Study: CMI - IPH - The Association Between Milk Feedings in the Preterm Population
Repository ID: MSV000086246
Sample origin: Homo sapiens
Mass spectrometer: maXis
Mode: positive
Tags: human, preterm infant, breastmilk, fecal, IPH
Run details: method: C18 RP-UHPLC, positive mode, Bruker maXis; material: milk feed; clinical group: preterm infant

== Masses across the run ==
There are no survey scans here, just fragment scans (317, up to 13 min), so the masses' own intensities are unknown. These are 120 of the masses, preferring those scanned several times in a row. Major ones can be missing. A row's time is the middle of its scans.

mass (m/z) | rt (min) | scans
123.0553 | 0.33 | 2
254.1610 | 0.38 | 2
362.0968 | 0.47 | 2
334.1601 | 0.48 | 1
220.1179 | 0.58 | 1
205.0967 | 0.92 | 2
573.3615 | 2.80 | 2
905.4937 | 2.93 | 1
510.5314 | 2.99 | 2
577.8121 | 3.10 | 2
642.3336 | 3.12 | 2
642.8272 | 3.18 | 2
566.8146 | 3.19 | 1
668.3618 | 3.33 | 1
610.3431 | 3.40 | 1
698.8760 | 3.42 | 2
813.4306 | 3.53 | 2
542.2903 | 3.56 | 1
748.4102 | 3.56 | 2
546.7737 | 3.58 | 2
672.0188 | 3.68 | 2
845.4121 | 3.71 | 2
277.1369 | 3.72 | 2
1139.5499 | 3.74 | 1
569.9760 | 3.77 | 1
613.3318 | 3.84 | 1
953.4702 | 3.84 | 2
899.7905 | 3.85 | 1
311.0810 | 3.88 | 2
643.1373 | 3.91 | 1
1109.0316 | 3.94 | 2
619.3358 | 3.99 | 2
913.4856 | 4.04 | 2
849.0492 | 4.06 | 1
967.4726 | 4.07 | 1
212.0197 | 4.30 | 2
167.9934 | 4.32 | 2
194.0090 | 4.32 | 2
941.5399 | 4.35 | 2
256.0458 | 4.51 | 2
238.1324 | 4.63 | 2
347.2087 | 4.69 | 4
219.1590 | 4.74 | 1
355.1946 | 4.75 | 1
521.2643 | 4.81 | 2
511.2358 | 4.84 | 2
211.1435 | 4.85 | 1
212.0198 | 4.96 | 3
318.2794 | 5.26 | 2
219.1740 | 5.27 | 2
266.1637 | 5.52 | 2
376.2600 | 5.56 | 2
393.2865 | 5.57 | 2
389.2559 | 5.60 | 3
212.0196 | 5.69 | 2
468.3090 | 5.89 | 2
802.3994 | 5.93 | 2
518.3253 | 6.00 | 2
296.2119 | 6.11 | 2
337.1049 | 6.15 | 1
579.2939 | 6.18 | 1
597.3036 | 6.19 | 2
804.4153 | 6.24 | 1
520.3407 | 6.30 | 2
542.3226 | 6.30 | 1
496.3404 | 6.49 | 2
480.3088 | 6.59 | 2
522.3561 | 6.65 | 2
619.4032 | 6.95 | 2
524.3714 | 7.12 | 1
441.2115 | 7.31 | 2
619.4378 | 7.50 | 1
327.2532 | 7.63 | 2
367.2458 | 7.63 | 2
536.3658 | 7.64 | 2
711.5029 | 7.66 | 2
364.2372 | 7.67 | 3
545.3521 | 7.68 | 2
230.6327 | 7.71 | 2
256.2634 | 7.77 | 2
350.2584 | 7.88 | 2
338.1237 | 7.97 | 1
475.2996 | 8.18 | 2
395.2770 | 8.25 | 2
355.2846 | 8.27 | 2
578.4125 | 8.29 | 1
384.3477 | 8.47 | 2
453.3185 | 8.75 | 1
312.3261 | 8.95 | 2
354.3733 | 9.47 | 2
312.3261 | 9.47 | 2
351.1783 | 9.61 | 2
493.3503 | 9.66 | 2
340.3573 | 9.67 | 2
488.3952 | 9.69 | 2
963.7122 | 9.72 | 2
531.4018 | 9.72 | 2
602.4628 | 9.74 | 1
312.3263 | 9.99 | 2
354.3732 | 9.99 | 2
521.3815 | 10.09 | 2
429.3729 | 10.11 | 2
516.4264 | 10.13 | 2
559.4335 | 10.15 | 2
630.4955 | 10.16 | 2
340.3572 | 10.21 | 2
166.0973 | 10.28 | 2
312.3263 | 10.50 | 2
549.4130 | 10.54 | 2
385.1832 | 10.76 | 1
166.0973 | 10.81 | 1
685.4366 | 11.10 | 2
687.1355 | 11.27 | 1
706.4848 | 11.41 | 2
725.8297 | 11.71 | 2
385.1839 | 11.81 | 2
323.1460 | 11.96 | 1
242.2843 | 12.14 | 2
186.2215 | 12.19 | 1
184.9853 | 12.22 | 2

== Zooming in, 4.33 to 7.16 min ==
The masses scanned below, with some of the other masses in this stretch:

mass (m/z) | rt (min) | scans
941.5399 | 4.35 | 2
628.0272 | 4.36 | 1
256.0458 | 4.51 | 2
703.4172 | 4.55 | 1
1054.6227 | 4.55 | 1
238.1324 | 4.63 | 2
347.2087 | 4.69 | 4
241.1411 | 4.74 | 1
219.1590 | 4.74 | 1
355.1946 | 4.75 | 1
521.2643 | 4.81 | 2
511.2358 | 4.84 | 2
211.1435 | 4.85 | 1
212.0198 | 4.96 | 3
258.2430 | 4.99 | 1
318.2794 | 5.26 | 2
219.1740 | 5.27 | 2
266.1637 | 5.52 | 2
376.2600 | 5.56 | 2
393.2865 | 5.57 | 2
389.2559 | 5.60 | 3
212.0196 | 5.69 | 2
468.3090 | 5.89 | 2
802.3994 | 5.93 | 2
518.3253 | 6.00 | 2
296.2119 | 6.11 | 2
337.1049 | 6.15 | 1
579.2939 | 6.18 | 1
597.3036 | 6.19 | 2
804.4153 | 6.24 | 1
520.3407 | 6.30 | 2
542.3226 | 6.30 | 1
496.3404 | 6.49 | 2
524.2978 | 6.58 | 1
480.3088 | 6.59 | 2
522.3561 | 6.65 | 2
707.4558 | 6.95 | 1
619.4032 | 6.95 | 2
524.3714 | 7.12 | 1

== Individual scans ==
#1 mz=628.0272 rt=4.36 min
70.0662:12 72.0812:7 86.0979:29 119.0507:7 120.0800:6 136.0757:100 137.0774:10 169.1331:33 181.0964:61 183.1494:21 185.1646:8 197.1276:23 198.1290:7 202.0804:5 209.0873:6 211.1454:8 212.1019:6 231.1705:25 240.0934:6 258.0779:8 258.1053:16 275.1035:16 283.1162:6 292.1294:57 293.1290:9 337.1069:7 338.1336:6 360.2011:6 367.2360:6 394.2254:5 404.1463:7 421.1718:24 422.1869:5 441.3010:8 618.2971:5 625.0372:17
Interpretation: Low-mass fragments fit 136.0757 C8H10NO+, 72.0812 C4H10N+.

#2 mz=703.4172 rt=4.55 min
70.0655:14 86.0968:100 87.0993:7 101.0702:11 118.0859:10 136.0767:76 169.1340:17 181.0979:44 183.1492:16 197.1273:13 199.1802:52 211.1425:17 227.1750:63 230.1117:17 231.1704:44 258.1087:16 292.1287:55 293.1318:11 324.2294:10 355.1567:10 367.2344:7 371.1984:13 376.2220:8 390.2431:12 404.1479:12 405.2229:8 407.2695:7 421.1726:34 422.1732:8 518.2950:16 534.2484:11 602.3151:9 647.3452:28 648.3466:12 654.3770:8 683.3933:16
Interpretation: Low-mass fragments fit 169.1340 C9H17N2O+, 118.0859 C5H12NO2+, 86.0968 C5H12N+, 70.0655 C4H8N+.

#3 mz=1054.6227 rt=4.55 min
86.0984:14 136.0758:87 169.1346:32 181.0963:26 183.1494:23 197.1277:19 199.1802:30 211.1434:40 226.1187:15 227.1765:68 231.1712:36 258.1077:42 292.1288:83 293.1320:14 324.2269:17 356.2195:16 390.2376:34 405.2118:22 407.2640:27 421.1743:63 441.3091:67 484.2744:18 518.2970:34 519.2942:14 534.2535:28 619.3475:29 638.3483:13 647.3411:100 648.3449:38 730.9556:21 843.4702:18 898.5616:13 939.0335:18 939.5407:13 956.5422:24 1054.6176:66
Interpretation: Low-mass fragments fit 136.0758 C8H10NO+.

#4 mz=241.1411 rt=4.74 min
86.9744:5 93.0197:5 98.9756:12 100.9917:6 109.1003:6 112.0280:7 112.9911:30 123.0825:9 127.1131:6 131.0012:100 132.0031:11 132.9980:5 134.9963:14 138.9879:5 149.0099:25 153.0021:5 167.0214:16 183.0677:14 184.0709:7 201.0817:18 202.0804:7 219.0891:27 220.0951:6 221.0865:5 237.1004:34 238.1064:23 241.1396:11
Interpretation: Composition C11H22NaO4+; not identified further. Another ion of the same compound would help confirm this. Some main peaks are unassigned, so the spectrum may be mixed.

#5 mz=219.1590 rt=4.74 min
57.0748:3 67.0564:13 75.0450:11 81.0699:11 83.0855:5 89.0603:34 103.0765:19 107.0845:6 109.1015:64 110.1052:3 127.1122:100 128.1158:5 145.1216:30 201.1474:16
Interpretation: Assigned ions: 127.1122 C8H15O+, 109.1015 C8H13+, 89.0603 C4H9O2+. C11H23O4+; most likely C11H22O4 as [M+H]+. No structure assigned.

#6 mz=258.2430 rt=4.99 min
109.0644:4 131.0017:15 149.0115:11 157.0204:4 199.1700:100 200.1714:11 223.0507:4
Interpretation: Composition C15H32NO2+; not identified further.

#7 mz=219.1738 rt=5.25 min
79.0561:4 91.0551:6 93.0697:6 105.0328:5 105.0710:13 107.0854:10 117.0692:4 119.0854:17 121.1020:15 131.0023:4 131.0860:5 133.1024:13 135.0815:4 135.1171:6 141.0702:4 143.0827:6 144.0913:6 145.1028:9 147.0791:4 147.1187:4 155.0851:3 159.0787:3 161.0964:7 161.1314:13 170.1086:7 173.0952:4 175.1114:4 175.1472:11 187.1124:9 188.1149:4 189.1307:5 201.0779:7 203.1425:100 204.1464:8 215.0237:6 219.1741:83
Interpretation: Composition C15H23O+; not identified further.

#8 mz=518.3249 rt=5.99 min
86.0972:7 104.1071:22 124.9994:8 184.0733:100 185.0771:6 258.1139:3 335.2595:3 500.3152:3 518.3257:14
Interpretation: Assigned product ions: 184.0733 C5H15NO4P+, 124.9994 C2H6O4P+, 104.1071 C5H14NO+, 86.0972 C5H12N+. [M+H]+ of LPC 18:3, C26H48NO7P (rule-based lipid annotation).

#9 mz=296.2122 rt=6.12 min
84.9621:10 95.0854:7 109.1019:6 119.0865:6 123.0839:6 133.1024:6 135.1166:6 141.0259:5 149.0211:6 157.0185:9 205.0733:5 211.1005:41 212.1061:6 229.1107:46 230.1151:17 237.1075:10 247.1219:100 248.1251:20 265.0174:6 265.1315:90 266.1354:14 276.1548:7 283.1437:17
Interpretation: Low-mass fragments fit 135.1166 C10H15+, 109.1019 C8H13+, 95.0854 C7H11+.

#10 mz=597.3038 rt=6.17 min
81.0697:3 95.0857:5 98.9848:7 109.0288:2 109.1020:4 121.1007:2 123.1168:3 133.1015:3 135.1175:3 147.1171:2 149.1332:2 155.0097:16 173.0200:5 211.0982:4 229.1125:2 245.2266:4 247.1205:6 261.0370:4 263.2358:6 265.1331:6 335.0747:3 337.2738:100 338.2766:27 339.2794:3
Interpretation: Tentatively the lipid LPI 18:2 (C27H49O12P, [M+H]+).

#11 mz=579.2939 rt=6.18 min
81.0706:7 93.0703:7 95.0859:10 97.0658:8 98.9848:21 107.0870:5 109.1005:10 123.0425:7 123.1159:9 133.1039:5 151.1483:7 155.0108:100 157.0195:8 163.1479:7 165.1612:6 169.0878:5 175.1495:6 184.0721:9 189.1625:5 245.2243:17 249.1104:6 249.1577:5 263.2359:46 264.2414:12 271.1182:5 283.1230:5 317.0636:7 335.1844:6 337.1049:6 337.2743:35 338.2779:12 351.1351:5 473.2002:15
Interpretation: Comes out with scan 10, and the two masses fit one molecule, C27H49O12P, as [M+H]+ there and [M+H-H2O]+ here. The ion is then C27H48O11P+.

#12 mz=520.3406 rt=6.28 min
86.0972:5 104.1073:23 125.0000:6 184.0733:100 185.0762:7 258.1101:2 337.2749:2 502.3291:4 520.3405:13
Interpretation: Lipid: LPC 18:2 (C26H50NO7P, [M+H]+).

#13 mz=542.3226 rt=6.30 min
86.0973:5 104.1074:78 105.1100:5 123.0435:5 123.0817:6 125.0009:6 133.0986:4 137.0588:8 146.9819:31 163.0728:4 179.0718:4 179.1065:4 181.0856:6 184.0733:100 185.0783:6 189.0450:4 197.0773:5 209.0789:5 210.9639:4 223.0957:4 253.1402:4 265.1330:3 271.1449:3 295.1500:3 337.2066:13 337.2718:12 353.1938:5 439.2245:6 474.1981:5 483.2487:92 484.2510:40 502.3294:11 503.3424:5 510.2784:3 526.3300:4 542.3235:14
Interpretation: Appears at about the same time as scan 12, and the two masses fit one molecule, C26H50NO7P, as [M+H]+ there and [M+Na]+ here. That would make the ion C26H50NNaO7P+.

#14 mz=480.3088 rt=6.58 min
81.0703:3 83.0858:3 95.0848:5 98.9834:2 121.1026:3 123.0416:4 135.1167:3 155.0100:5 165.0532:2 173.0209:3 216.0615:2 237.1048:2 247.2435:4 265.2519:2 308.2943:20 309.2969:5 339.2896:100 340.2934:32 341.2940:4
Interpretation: lysophosphatidylethanolamine; LPE 18:1; C23H46NO7P; [M+H]+.

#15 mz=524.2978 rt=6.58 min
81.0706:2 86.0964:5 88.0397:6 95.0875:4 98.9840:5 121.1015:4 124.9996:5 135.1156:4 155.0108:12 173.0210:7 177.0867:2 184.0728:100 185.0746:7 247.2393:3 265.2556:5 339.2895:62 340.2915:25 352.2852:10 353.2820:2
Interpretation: Lipid LPS 18:1 (C24H46NO9P, [M+H]+); chains and positions are not fixed.

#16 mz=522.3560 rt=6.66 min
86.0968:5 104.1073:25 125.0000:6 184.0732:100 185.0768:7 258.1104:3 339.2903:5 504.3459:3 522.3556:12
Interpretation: Fragments are those of a lysophosphatidylcholine. Mass fits LPC 18:1, C26H52NO7P, as [M+H]+. The chain is known only by its carbons and double bonds.

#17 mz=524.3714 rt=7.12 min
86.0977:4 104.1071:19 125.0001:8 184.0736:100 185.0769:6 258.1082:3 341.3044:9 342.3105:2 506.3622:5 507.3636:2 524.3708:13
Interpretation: Fragments are those of a lysophosphatidylcholine. Mass fits LPC 18:0, C26H54NO7P, as [M+H]+.

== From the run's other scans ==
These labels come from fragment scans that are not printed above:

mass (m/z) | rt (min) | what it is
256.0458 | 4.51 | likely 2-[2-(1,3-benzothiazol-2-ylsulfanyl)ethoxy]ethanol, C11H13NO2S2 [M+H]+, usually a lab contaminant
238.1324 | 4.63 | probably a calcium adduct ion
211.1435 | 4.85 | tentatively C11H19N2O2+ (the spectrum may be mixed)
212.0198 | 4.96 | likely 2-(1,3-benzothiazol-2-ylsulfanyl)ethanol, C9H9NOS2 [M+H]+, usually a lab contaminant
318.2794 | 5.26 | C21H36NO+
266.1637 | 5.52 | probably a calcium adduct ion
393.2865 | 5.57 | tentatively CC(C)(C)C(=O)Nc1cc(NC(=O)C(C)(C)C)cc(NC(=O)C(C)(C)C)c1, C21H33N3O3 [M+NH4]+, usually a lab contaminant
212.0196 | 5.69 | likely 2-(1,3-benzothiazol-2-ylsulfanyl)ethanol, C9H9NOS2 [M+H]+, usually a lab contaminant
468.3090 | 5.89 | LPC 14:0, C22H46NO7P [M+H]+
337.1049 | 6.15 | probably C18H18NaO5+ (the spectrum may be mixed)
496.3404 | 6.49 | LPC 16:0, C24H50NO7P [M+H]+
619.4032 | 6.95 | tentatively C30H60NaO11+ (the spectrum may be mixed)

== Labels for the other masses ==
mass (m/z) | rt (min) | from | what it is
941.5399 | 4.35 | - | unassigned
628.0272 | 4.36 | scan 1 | unassigned
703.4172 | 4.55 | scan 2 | unassigned
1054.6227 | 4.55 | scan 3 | unassigned
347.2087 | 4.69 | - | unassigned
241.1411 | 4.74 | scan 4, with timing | probably [M+Na]+ of the molecule that gives 219.1590 (C11H22O4)
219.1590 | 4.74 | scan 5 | probably C11H22O4 [M+H]+
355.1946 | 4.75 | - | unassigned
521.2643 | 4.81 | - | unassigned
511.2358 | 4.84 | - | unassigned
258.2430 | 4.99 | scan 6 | C15H32NO2+
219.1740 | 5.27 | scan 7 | C15H23O+
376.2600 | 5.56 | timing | probably [M+H]+ of the molecule that gives 393.2865 (C21H33N3O3), usually a lab contaminant
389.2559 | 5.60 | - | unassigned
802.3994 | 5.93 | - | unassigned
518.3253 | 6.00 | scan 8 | LPC 18:3, C26H48NO7P [M+H]+
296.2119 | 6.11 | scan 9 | unassigned
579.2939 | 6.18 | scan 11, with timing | probably [M+H-H2O]+ of the molecule that gives 597.3036 (tentatively LPI 18:2)
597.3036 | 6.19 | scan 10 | tentatively LPI 18:2, C27H49O12P [M+H]+
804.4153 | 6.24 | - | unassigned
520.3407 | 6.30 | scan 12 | LPC 18:2, C26H50NO7P [M+H]+
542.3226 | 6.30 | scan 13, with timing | probably [M+Na]+ of the molecule that gives 520.3407 (LPC 18:2)
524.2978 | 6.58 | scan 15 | LPS 18:1, C24H46NO9P [M+H]+
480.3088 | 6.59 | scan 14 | LPE 18:1, C23H46NO7P [M+H]+
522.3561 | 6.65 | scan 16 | LPC 18:1, C26H52NO7P [M+H]+
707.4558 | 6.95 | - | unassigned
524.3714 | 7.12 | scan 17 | LPC 18:0, C26H54NO7P [M+H]+

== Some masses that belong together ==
- At 4.74 min, 2 masses probably come from one molecule, C11H22O4: 219.1590 [M+H]+ and 241.1411 [M+Na]+.
- At 5.57 min, 2 masses probably come from one molecule, tentatively CC(C)(C)C(=O)Nc1cc(NC(=O)C(C)(C)C)cc(NC(=O)C(C)(C)C)c1 (C21H33N3O3), usually a lab contaminant: 393.2865 [M+NH4]+ and 376.2600 [M+H]+.
- At 6.19 min, 2 masses probably come from one molecule, tentatively LPI 18:2 (C27H49O12P): 597.3036 [M+H]+ and 579.2939 [M+H-H2O]+.
- At 6.30 min, 2 masses probably come from one molecule, LPC 18:2 (C26H50NO7P): 520.3407 [M+H]+ and 542.3226 [M+Na]+.